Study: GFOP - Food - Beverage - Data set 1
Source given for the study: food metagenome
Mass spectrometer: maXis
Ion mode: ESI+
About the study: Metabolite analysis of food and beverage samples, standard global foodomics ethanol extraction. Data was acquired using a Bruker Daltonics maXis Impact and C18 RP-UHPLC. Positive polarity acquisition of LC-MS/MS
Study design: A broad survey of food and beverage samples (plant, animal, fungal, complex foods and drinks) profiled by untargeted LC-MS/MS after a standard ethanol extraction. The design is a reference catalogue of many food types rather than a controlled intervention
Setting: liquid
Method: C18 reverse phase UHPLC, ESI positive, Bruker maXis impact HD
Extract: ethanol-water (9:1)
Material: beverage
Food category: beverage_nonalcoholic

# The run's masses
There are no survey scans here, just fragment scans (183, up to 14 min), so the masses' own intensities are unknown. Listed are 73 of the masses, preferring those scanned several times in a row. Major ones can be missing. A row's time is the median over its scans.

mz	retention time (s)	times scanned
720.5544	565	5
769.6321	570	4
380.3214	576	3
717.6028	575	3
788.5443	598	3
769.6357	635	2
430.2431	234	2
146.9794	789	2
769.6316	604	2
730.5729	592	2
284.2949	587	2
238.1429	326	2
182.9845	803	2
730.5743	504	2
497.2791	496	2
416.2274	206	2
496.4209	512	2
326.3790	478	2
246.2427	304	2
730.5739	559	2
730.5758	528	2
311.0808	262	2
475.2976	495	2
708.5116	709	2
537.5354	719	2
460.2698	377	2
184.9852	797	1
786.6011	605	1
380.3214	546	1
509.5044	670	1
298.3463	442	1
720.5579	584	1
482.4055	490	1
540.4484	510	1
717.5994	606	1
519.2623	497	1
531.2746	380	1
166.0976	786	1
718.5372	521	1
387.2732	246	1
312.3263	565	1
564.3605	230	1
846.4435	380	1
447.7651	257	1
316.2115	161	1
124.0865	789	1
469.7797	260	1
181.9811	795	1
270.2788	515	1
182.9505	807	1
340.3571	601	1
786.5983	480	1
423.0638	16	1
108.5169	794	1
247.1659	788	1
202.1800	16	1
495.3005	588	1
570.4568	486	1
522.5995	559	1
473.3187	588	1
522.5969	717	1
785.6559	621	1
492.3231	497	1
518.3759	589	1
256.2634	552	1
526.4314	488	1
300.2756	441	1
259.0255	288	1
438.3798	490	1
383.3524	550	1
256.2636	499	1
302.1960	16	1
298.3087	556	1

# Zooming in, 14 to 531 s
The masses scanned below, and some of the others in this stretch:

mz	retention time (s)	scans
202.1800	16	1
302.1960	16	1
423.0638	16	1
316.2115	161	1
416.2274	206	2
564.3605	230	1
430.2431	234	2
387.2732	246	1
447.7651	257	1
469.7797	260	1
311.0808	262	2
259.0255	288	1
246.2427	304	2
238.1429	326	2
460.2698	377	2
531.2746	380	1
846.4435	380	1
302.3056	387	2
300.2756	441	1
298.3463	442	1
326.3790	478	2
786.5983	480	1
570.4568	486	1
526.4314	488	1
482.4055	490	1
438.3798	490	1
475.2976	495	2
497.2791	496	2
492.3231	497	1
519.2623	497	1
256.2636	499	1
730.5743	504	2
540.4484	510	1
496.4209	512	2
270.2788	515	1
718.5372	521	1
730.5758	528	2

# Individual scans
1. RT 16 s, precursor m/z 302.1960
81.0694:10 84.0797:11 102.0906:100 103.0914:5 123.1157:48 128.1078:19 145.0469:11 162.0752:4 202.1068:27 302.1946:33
Tentatively CC1(C)CC(OC(=O)CCC(=O)O)CC(C)(C)N1CCO (C15H27NO5, [M+H]+). Confidence 0.64.
Assigned peaks:
m/z 302.1946 precursor
m/z 202.1068 C9H16NO4+
m/z 162.0752 C6H12NO4+
m/z 128.1078 C7H14NO+
m/z 123.1157 C9H15+
m/z 102.0906 C5H12NO+
m/z 84.0797 C5H10N+
m/z 81.0694 C6H9+
Possible structures for C15H27NO5 [M+H]+ (probability):
CC1(C)CC(OC(=O)CCC(=O)O)CC(C)(C)N1CCO (64%)
CC1(C)CC(O)CC(C)(C)N1CCOC(=O)CCC(=O)O (5%)
CCON1C(C)(C)CC(OC(=O)CCC(=O)O)CC1(C)C (4%)
CC(O)N1C(C)(C)CC(OC(=O)CCC(=O)O)CC1(C)C (3%)
not listed (24%)

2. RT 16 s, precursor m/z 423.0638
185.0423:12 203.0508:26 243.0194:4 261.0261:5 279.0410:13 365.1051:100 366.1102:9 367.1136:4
Tentative formulas, best first: C14H21ClNaO11+, score 0.10. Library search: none.

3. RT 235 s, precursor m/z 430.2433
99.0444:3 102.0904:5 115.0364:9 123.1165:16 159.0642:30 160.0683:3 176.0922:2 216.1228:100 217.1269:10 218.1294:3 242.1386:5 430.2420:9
Likely COC(=O)CCC(=O)OCCN1C(C)(C)CC(OC(=O)CCC(=O)OC)CC1(C)C (C21H35NO8, [M+H]+). Confidence 0.78. Class: Carboxylic acids and derivatives.
Assigned peaks:
m/z 430.2420 precursor
m/z 242.1386 C12H20NO4+
m/z 216.1228 C10H18NO4+
m/z 159.0642 C7H11O4+ from *CCOC(=O)CCC(=O)OC
m/z 123.1165 C9H15+
m/z 102.0904 C5H12NO+
Possible structures for C21H35NO8 [M+H]+ (probability):
COC(=O)CCC(=O)OCCN1C(C)(C)CC(OC(=O)CCC(=O)OC)CC1(C)C (78%)
not listed (22%)

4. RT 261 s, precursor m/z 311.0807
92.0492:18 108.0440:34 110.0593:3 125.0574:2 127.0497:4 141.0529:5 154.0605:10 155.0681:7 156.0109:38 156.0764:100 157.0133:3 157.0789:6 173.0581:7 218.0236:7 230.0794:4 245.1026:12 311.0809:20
Likely Sulfadimethoxine, COc1cc(NS(=O)(=O)c2ccc(N)cc2)nc(OC)n1 (C12H14N4O4S, [M+H]+). Confidence 0.79. Class: Benzene and substituted derivatives.
Assigned peaks:
m/z 311.0809 precursor
m/z 245.1026 C12H13N4O2+ loss of H2O2S
m/z 156.0764 C6H10N3O2+ from *Nc1cc(OC)nc(OC)n1
m/z 156.0109 C6H6NO2S+ from *S(=O)(=O)c1ccc(N)cc1
m/z 154.0605 C6H8N3O2+ from *Nc1cc(OC)nc(OC)n1
m/z 141.0529 C7H9O3+
m/z 108.0440 C6H6NO+
m/z 92.0492 C6H6N+ from *c1ccc(N)cc1
Possible structures for C12H14N4O4S [M+H]+ (probability):
Sulfadimethoxine, COc1cc(NS(=O)(=O)c2ccc(N)cc2)nc(OC)n1 (79%)
sulphamoprine, COc1cc(OC)nc(NS(=O)(=O)c2ccc(N)cc2)n1 (9%)
Sulfadoxine, COc1ncnc(NS(=O)(=O)c2ccc(N)cc2)c1OC (5%)
not listed (7%)

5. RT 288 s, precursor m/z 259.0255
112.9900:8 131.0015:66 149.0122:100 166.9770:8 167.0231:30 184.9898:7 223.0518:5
Reads as metal adduct ion. Confidence 0.82.

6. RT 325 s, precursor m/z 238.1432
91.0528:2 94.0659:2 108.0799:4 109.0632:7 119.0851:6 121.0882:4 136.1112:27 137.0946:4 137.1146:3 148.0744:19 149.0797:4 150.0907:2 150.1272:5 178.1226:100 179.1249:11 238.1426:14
Likely formula C13H19NO3 ([M+H]+, ion C13H20NO3+). Confidence 0.85.
Assigned peaks:
m/z 238.1426 precursor
m/z 178.1226 C11H16NO+ loss of C2H4O2
m/z 150.1272 C10H16N+ loss of C3H4O3
m/z 148.0744 C9H10NO+ loss of C4H10O2
m/z 137.0946 C9H13O+
m/z 136.1112 C9H14N+
m/z 119.0851 C9H11+
m/z 109.0632 C7H9O+

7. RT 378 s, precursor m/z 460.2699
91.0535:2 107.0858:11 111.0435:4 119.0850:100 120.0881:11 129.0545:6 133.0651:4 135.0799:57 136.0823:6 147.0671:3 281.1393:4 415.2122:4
Low-mass fragments fit 107.0858 C8H11+. Formula: undetermined. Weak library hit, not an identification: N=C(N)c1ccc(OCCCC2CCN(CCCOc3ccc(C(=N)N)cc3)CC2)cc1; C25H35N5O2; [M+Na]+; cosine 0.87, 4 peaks.

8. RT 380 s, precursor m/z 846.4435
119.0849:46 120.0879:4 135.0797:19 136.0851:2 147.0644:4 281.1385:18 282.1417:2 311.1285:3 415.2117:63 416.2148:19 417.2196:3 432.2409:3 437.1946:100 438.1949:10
Best ion formula, uncertain: C48H64NO12+. Another ion of the same compound would help confirm this. Confidence 0.64.
Assigned peaks:
m/z 438.1949 C18H32NO11+
m/z 281.1385 C15H21O5+
m/z 147.0644 C6H11O4+
m/z 135.0797 C9H11O+
m/z 119.0849 C9H11+

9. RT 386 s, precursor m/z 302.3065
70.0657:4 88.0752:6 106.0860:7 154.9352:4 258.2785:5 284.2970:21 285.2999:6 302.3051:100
Ion formula C18H40NO2+; adduct and structure open.

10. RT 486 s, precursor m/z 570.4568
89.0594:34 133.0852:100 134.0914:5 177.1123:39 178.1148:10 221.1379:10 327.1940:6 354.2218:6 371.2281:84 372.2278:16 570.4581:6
Likely formula C29H60O9 ([M+NH4]+, ion C29H64NO9+). This scan alone may not settle the call. Confidence 0.89.
Assigned peaks:
m/z 570.4581 precursor
m/z 371.2281 C16H35O9+
m/z 221.1379 C10H21O5+
m/z 177.1123 C8H17O4+
m/z 133.0852 C6H13O3+
m/z 89.0594 C4H9O2+
Possible structures for C29H60O9 [M+NH4]+ (probability):
CCCCCCCCCCCC(C)OCCOCCOCCOCCOCCOCCOCCOCCO (19%)
CCCCCCCCCCCCCOCCOCCOCCOCCOCCOCCOCCOCCO (5%)
not listed (76%)

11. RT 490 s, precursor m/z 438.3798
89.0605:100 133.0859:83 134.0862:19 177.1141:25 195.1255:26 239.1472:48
Likely formula C23H48O6 ([M+NH4]+, ion C23H52NO6+). Confidence 0.89. Class: Organooxygen compounds.
Assigned peaks:
m/z 239.1472 C10H23O6+
Possible structures for C23H48O6 [M+NH4]+ (probability):
2-[2-[2-[2-(2-tridecoxyethoxy)ethoxy]ethoxy]ethoxy]ethanol, CCCCCCCCCCCCCOCCOCCOCCOCCOCCO (13%)
CCCCCCCCCCCC(C)OCCOCCOCCOCCOCCO (in silico) (8%)
CCCCCCCC(CCCCC)OCCOCCOCCOCCOCCO (3%)
not listed (76%)

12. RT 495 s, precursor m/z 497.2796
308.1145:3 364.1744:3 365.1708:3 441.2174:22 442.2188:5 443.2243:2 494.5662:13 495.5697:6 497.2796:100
Ion formula C28H43NaO4P+; adduct and structure open. Another ion of the same compound would help confirm this.

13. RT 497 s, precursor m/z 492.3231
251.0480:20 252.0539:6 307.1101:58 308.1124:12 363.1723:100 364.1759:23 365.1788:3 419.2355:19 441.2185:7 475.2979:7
Tentatively bis(2,4-ditert-butylphenyl) hydrogen phosphate, CC(C)(C)c1ccc(OP(=O)(O)Oc2ccc(C(C)(C)C)cc2C(C)(C)C)c(C(C)(C)C)c1 (C28H43O4P, [M+NH4]+). Confidence 0.63. Class: Organic phosphoric acids and derivatives.
Assigned peaks:
m/z 475.2979 C28H44O4P+ loss of NH3
m/z 419.2355 C24H36O4P+ loss of C4H11N
m/z 363.1723 C20H28O4P+
m/z 307.1101 C16H20O4P+
Possible structures for C28H43O4P [M+NH4]+ (probability):
bis(2,4-ditert-butylphenyl) hydrogen phosphate, CC(C)(C)c1ccc(OP(=O)(O)Oc2ccc(C(C)(C)C)cc2C(C)(C)C)c(C(C)(C)C)c1 (63%)
bis(2,6-ditert-butylphenyl) hydrogen phosphate, CC(C)(C)c1cccc(C(C)(C)C)c1OP(=O)(O)Oc1c(C(C)(C)C)cccc1C(C)(C)C (4%)
bis(3,5-ditert-butylphenyl) hydrogen phosphate, CC(C)(C)c1cc(OP(=O)(O)Oc2cc(C(C)(C)C)cc(C(C)(C)C)c2)cc(C(C)(C)C)c1 (3%)
not listed (30%)

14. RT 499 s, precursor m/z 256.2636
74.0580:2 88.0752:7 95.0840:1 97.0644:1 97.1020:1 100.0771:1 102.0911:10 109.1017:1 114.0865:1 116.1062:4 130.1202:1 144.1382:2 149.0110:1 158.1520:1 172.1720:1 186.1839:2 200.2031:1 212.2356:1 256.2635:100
Tentatively Palmitamide, CCCCCCCCCCCCCCCC(N)=O or a related isomer (C16H33NO, [M+H]+). Confidence 0.65. Class: Fatty Acyls.
Assigned peaks:
m/z 256.2635 precursor
m/z 212.2356 C14H30N+ loss of C2H4O
m/z 186.1839 C11H24NO+ loss of C5H10
m/z 158.1520 C9H20NO+ loss of C7H14
m/z 144.1382 C8H18NO+
m/z 130.1202 C7H16NO+
m/z 116.1062 C6H14NO+
m/z 109.1017 C8H13+
m/z 102.0911 C5H12NO+
m/z 97.1020 C7H13+
m/z 97.0644 C6H9O+
m/z 95.0840 C7H11+
m/z 88.0752 C4H10NO+
m/z 74.0580 C3H8NO+
Possible structures for C16H33NO [M+H]+ (probability):
Palmitamide, CCCCCCCCCCCCCCCC(N)=O (48%)
N-methylpentadecanamide, CCCCCCCCCCCCCCC(=O)NC (5%)
not listed (47%)

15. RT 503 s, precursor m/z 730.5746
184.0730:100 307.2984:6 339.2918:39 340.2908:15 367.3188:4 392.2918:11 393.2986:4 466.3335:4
Ion formula C41H81NO7P+; adduct and structure open. Confidence 0.91. Class: Glycerophospholipids.
Assigned peaks:
m/z 393.2986 C24H41O4+
m/z 367.3188 C23H43O3+
m/z 307.2984 C21H39O+

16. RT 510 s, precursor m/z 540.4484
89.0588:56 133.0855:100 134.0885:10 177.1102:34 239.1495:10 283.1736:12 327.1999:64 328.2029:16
Tentatively CCCCCCCCCCCCCCOCCOCCOCCOCCOCCOCCOCCO or a related isomer (C28H58O8, [M+NH4]+). Confidence 0.59. Class: Organooxygen compounds.
Assigned peaks:
m/z 327.1999 C14H31O8+
m/z 283.1736 C12H27O7+
m/z 239.1495 C10H23O6+

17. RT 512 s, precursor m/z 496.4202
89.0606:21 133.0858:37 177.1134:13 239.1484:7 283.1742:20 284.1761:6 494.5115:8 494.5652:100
Best ion formula, uncertain: C26H58NO7+. This scan alone may not settle the call.

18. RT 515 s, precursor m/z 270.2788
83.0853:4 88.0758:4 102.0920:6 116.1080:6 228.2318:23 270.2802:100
Likely formula C17H35NO ([M+H]+, ion C17H36NO+). Confidence 0.90. Class: Fatty Acyls.
Assigned peaks:
m/z 270.2802 precursor
m/z 228.2318 C14H30NO+ loss of C3H6
m/z 116.1080 C6H14NO+
m/z 102.0920 C5H12NO+
m/z 88.0758 C4H10NO+
m/z 83.0853 C6H11+
Possible structures for C17H35NO [M+H]+ (probability):
N-(propan-2-yl)tetradecanamide, CCCCCCCCCCCCCC(=O)NC(C)C (11%)
N-dodecylpentanamide, CCCCCCCCCCCCNC(=O)CCCC (4%)
N-propyltetradecanamide, CCCCCCCCCCCCCC(=O)NCCC (3%)
not listed (82%)

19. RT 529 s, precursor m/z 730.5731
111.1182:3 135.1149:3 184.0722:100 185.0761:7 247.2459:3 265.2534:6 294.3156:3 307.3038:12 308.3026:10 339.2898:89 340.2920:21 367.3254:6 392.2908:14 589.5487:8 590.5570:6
Ion formula C41H81NO7P+; adduct and structure open. Confidence 0.99. Class: Glycerophospholipids.
Assigned peaks:
m/z 590.5570 C35H77NO3P+
m/z 589.5487 C39H73O3+
m/z 339.2898 C21H39O3+
m/z 265.2534 C18H33O+
m/z 184.0722 C5H15NO4P+

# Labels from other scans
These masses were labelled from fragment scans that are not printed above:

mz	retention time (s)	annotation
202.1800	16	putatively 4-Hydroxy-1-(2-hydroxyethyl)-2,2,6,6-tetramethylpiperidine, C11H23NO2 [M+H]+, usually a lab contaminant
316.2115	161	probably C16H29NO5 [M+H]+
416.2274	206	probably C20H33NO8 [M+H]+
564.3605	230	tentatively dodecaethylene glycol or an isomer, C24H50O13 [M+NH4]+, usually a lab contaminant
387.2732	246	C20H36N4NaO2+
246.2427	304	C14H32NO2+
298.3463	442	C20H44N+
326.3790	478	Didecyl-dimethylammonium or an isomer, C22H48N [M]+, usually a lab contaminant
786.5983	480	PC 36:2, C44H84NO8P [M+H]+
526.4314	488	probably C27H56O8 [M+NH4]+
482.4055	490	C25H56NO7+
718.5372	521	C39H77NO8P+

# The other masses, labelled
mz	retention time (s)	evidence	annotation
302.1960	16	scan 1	tentatively CC1(C)CC(OC(=O)CCC(=O)O)CC(C)(C)N1CCO, C15H27NO5 [M+H]+, usually a lab contaminant
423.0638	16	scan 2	unknown
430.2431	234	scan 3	likely COC(=O)CCC(=O)OCCN1C(C)(C)CC(OC(=O)CCC(=O)OC)CC1(C)C, C21H35NO8 [M+H]+, usually a lab contaminant
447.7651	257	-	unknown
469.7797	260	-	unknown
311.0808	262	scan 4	likely Sulfadimethoxine, C12H14N4O4S [M+H]+, often an added standard
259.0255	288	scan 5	probably a metal adduct ion
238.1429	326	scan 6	probably C13H19NO3 [M+H]+
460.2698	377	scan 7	unknown
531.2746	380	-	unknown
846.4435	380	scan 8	tentatively C48H64NO12+
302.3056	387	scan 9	probably C18H40NO2+
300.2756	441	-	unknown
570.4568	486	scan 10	probably C29H60O9 [M+NH4]+
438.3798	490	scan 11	probably C23H48O6 [M+NH4]+
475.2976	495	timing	probably [M+H]+ of the molecule that gives 492.3231 (C28H43O4P), usually a lab contaminant
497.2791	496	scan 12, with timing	probably [M+Na]+ of the molecule that gives 492.3231 (C28H43O4P), usually a lab contaminant
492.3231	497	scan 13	tentatively bis(2,4-ditert-butylphenyl) hydrogen phosphate, C28H43O4P [M+NH4]+, usually a lab contaminant
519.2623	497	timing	probably [M+2Na-H]+ of the molecule that gives 492.3231 (C28H43O4P), usually a lab contaminant
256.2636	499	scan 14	tentatively Palmitamide or an isomer, C16H33NO [M+H]+, usually a lab contaminant
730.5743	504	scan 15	C41H81NO7P+
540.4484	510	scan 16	tentatively CCCCCCCCCCCCCCOCCOCCOCCOCCOCCOCCOCCO or an isomer, C28H58O8 [M+NH4]+, usually a lab contaminant
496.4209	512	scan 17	tentatively C26H58NO7+
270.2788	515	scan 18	probably C17H35NO [M+H]+
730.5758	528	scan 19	C41H81NO7P+

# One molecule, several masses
- At 497 s, 4 masses probably come from one molecule, tentatively bis(2,4-ditert-butylphenyl) hydrogen phosphate (C28H43O4P), usually a lab contaminant: 492.3231 [M+NH4]+, 475.2976 [M+H]+, 497.2791 [M+Na]+ and 519.2623 [M+2Na-H]+.